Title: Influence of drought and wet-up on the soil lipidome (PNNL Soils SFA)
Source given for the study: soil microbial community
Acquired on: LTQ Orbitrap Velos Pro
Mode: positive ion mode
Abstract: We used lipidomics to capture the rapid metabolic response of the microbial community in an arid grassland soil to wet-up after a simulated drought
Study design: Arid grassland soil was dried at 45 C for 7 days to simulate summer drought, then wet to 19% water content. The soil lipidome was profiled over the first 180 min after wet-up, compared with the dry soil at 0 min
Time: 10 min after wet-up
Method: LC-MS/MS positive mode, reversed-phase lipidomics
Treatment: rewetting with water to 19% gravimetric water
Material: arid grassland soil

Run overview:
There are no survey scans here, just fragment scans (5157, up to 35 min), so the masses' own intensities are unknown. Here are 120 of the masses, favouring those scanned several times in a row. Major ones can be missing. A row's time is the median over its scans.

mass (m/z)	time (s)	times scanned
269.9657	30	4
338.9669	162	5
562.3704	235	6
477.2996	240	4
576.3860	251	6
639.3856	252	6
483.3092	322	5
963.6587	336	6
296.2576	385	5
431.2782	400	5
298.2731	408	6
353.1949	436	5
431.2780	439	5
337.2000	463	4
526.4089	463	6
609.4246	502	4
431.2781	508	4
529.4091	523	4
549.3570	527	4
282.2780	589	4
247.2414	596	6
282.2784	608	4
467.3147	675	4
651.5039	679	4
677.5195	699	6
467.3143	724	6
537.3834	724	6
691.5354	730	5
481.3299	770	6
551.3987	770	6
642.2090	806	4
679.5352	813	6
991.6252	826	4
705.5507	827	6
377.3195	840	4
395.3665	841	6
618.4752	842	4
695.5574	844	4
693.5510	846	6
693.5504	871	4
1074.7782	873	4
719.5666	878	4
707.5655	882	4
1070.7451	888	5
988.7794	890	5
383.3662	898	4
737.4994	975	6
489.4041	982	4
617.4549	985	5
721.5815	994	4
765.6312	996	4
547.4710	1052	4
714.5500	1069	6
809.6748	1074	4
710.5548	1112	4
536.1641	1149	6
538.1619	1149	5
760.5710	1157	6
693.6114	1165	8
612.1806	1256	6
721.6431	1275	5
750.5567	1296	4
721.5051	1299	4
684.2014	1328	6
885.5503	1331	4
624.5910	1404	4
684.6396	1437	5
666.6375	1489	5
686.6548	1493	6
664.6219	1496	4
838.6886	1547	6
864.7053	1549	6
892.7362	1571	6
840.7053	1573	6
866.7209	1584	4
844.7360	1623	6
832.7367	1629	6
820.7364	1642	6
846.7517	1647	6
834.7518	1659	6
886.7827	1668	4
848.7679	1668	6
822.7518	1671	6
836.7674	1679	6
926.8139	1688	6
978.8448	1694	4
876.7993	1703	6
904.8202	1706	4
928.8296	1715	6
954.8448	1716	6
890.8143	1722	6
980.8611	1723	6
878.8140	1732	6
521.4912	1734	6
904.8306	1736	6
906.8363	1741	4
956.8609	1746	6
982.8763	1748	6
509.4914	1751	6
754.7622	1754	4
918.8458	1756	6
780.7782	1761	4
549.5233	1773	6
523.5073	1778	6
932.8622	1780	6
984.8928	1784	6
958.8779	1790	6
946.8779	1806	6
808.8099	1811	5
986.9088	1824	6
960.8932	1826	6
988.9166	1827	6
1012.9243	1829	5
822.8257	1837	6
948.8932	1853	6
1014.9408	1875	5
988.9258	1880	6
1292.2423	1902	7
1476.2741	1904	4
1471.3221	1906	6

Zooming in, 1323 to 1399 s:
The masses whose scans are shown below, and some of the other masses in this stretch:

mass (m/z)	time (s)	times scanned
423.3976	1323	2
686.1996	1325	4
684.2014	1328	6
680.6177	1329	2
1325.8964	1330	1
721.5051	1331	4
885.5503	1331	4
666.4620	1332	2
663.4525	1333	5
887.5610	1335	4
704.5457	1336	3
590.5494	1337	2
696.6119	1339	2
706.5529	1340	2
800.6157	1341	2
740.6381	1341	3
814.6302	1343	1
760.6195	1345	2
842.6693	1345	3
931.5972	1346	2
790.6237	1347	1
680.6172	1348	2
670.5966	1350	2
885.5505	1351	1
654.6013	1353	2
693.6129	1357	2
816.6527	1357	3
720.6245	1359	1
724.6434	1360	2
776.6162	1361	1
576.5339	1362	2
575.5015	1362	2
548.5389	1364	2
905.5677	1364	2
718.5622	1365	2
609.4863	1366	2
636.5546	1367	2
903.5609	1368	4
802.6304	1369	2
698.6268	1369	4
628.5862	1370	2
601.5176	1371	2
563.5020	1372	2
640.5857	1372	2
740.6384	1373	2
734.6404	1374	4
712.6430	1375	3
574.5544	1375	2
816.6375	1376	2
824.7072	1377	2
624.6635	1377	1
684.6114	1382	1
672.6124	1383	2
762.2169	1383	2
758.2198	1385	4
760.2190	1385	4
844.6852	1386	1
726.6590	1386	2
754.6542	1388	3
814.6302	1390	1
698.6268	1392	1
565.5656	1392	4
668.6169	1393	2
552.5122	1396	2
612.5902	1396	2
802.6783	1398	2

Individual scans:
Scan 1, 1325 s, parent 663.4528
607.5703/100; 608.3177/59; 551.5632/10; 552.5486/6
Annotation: Tentative composition C42H64O4P+. This scan alone may not settle the call. Much of the strong signal is not assigned to this ion.

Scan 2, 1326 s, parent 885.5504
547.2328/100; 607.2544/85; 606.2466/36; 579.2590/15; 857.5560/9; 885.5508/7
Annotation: Tentatively Pheophytin-b, C=Cc1c(C)c2cc3nc(c4c5[nH]c(cc6nc(cc1[nH]2)C(C=O)=C6CC)c(C)c5C(=O)C4C(=O)OC)C(CCC(=O)OCC=C(C)CCCC(C)CCCC(C)CCCC(C)C)C3C or a related isomer (C55H72N4O6, [M+H]+). Class: Tetrapyrroles and derivatives.

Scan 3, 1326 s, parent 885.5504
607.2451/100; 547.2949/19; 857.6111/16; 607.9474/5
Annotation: C55H73N4O6+; most likely C55H72N4O6 as [M+H]+. No structure assigned. Much of the strong signal is not assigned to this ion.

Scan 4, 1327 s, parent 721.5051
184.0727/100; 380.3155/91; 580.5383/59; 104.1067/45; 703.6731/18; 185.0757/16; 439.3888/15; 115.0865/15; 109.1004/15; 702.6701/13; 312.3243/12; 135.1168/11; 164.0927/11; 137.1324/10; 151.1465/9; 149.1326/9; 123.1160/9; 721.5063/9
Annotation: Fragments with one fitting formula: 164.0927 C7H10N5+, 135.1168 C10H15+, 115.0865 C5H11N2O+, 109.1004 C8H13+, 104.1067 C5H14NO+. Often a marker: 104.1067 (choline); isomers are possible. Formula: undetermined. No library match.

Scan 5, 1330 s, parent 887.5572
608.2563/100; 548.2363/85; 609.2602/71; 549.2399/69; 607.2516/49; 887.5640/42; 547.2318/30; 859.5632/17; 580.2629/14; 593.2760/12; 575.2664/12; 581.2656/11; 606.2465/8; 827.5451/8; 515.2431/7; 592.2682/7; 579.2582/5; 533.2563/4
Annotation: Mass differences fit CO to 859.5632. Tentative composition C55H73N4O6+. The selected precursor is its M+2 isotope peak.

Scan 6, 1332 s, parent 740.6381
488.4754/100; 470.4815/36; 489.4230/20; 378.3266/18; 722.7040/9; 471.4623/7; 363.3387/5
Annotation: Ion formula C44H86NO7+; adduct and structure open. This scan alone may not settle the call.

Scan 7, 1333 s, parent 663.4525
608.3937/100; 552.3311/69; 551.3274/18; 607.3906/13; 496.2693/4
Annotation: Mass differences fit C4H8 to 607.3906. C42H64O4P+; most likely C42H63O4P as [M+H]+. No structure assigned.

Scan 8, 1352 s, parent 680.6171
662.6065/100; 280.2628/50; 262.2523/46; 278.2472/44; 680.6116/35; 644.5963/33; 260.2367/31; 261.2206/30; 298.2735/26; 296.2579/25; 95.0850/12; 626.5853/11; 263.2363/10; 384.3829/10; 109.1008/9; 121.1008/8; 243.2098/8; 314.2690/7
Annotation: C42H82NO5+; most likely C42H81NO5 as [M+H]+. No structure assigned.

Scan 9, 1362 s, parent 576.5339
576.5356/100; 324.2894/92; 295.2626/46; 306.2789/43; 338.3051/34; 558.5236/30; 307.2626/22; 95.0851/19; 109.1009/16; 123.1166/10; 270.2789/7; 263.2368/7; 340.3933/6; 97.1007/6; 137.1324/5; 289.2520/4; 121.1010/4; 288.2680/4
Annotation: Tentative composition C37H70NO3+.

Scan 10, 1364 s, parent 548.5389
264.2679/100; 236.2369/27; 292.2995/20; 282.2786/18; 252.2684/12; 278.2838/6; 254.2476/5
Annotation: Level 3: Cer 18:1;O2/18:0 | C36H71NO3 | [M+H-H2O]+. Double-bond positions are not determined.

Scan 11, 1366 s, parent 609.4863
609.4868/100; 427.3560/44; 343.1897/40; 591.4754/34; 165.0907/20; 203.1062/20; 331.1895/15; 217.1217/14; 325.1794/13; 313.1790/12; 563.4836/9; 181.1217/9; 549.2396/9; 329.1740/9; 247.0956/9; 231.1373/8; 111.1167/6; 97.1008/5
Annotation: Ion formula C40H65O4+; adduct and structure open. Class: Prenol lipids.

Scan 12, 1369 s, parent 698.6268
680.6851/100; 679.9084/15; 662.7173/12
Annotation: Ion formula C42H84NO6+; adduct and structure open. This scan alone may not settle the call. Much of the strong signal is not assigned to this ion.

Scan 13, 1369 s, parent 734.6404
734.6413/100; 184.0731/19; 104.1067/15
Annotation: Tentatively the lipid PC O-34:0 (C42H88NO6P, [M+H]+).

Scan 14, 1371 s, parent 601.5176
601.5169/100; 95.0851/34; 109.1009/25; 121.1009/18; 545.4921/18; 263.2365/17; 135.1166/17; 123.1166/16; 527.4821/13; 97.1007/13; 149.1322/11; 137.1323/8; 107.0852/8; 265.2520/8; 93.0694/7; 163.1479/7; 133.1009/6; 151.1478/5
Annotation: C39H69O4+; most likely C39H70O5 as [M+H-H2O]+. No structure assigned.

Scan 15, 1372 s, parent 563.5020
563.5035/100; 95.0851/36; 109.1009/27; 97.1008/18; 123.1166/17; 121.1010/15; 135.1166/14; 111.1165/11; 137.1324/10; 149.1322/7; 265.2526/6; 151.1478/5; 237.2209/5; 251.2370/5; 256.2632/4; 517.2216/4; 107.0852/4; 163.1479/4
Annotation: Tentative composition C36H67O4+.

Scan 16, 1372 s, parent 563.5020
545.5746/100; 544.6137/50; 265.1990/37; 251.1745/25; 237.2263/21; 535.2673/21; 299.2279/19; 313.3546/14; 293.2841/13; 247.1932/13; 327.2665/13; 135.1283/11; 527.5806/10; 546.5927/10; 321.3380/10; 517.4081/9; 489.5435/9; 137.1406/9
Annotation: Ion formula C36H67O4+; adduct and structure open. This scan alone may not settle the call.

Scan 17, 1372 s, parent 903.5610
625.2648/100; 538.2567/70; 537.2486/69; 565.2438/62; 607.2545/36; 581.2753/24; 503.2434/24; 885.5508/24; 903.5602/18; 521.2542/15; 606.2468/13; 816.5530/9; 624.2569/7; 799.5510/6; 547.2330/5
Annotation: Mass differences fit H2O to 885.5508. Tentatively C=Cc1c(C)c2cc3nc(c4c5nc(cc6[nH]c(cc1[nH]2)c(C)c6CC)C(C)=C5C(=O)OC4(O)C(=O)OC)C(CCC(=O)OCC=C(C)CCCC(C)CCCC(C)CCCC(C)C)C3C or a related isomer (C55H74N4O7, [M+H]+). Class: Tetrapyrroles and derivatives.

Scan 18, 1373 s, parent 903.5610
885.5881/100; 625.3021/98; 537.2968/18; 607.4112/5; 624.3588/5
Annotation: Tentative composition C55H75N4O7+. This scan alone may not settle the call.

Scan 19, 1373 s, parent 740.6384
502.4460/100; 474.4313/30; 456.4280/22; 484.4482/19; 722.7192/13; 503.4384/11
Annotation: C44H86NO7+; most likely C44H85NO7 as [M+H]+. No structure assigned. Class: Glycerolipids. This scan alone may not settle the call.

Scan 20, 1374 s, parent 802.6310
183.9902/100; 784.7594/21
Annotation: Tentative composition C45H89NO8P+. This scan alone may not settle the call.

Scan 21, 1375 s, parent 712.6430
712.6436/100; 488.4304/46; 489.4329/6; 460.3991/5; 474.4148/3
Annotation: Tentative composition C43H86NO6+.

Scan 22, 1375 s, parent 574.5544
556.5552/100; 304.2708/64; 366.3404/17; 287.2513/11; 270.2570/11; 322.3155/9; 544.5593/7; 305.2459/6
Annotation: Ion formula C38H72NO2+; adduct and structure open. This scan alone may not settle the call. Much of the strong signal is not assigned to this ion.

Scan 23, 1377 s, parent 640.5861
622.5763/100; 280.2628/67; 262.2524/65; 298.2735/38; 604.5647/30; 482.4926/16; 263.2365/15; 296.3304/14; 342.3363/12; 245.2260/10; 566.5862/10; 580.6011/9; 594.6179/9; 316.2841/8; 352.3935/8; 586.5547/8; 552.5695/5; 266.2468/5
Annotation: Mass differences fit H2O to 622.5763, 2 H2O to 604.5647. Tentatively the lipid Cer 39:1;O4 (C39H77NO5, [M+H]+).

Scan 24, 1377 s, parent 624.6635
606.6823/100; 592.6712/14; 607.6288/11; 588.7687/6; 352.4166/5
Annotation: Tentative composition C41H86NO2+.

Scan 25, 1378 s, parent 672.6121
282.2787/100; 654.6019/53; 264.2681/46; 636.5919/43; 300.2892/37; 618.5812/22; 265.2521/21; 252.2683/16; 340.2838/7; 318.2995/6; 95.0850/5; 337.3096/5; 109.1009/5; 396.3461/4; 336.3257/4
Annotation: Mass differences fit H2O to 654.6019, 2 H2O to 636.5919, 3 H2O to 618.5812. Tentatively the lipid Cer 40:0;O5 (C40H81NO6, [M+H]+).

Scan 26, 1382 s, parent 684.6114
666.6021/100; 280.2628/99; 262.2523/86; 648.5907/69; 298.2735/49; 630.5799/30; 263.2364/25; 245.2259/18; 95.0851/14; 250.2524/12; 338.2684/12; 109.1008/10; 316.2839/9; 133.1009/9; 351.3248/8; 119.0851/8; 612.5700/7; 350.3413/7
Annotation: Mass differences fit H2O to 666.6021, 2 H2O to 648.5907, 3 H2O to 630.5799. Tentatively the lipid Cer 41:1;O5 (C41H81NO6, [M+H]+).

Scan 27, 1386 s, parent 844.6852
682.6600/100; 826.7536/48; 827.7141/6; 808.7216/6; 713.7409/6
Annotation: Tentative composition C48H94NO10+. This scan alone may not settle the call.

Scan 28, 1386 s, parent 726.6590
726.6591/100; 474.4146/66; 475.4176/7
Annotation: Ion formula C44H88NO6+; adduct and structure open.

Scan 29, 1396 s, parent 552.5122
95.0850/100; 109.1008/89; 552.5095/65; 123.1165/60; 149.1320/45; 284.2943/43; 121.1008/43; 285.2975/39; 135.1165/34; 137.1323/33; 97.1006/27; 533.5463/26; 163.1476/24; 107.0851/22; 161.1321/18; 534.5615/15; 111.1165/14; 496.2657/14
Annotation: Fragments with one fitting formula: 149.1320 C11H17+, 123.1165 C9H15+, 121.1008 C9H13+, 109.1008 C8H13+, 95.0850 C7H11+. Candidate ion formulas, none certain: C38H66NO+ 0.69. The first would be C38H65NO as [M+H]+. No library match.

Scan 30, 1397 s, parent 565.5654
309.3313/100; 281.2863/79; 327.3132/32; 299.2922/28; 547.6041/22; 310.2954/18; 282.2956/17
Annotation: Ion formula C36H73N2O2+; adduct and structure open. This scan alone may not settle the call.

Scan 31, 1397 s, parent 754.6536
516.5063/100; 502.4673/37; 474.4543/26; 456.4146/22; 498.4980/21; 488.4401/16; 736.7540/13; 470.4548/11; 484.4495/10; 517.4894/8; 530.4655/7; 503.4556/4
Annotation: Ion formula C45H88NO7+; adduct and structure open. This scan alone may not settle the call.

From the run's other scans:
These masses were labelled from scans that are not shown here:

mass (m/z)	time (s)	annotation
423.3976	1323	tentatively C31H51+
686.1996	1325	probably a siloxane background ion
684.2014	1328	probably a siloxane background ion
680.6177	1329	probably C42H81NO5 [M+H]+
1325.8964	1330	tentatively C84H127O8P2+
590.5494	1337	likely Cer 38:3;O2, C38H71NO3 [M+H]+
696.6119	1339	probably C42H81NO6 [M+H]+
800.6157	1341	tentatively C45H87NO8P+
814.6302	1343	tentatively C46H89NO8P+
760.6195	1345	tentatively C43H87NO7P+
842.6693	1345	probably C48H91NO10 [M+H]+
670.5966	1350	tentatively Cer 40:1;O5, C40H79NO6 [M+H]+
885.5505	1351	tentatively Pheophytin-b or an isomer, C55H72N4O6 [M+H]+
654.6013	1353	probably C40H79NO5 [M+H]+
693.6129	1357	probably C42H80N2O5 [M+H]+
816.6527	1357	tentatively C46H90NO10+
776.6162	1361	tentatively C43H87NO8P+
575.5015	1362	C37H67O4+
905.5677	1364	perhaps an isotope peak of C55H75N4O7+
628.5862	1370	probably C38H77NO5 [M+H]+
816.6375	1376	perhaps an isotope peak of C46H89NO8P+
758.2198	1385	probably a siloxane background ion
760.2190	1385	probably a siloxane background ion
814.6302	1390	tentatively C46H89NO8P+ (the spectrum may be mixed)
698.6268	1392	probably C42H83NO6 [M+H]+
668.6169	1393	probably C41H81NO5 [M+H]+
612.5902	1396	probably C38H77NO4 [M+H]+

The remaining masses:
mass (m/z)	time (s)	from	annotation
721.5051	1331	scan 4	unlabelled
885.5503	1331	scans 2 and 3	tentatively Pheophytin-b or an isomer, C55H72N4O6 [M+H]+
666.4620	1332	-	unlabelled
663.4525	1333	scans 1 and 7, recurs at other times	probably C42H63O4P [M+H]+ (perhaps background, or a peak's tail)
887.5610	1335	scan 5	perhaps an isotope peak of C55H73N4O6+
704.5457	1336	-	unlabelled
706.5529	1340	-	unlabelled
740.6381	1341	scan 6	probably C44H86NO7+
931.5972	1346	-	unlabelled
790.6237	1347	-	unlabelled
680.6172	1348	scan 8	probably C42H81NO5 [M+H]+
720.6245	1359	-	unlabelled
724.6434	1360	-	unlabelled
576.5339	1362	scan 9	tentatively C37H70NO3+
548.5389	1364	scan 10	Cer 18:1;O2/18:0, C36H71NO3 [M+H-H2O]+
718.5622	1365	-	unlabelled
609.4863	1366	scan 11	C40H65O4+
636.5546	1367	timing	probably [M+NH4]+ of the molecule that gives 601.5176 (C39H70O5)
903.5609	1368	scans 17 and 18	tentatively C=Cc1c(C)c2cc3nc(c4c5nc(cc6[nH]c(cc1[nH]2)c(C)c6CC)C(C)=C5C(=O)OC4(O)C(=O)OC)C(CCC(=O)OCC=C(C)CCCC(C)CCCC(C)CCCC(C)C)C3C or an isomer, C55H74N4O7 [M+H]+
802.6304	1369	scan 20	tentatively C45H89NO8P+
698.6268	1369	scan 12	probably C42H84NO6+ (the spectrum may be mixed)
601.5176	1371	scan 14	probably C39H70O5 [M+H-H2O]+
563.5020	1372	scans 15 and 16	tentatively C36H67O4+
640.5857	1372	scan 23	tentatively Cer 39:1;O4, C39H77NO5 [M+H]+
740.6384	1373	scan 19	probably C44H85NO7 [M+H]+
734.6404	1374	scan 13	tentatively PC O-34:0, C42H88NO6P [M+H]+
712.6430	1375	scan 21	tentatively C43H86NO6+
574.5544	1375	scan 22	probably C38H72NO2+ (the spectrum may be mixed)
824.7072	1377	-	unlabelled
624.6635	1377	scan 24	tentatively C41H86NO2+
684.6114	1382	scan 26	tentatively Cer 41:1;O5, C41H81NO6 [M+H]+
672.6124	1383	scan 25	tentatively Cer 40:0;O5, C40H81NO6 [M+H]+
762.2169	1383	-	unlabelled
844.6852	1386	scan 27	tentatively C48H94NO10+
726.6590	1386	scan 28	C44H88NO6+
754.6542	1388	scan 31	probably C45H88NO7+
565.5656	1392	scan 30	probably C36H73N2O2+
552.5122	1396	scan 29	unlabelled
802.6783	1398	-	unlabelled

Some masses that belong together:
- At 1371 s, 2 masses probably come from one molecule, C39H70O5: 601.5176 [M+H-H2O]+ and 636.5546 [M+NH4]+.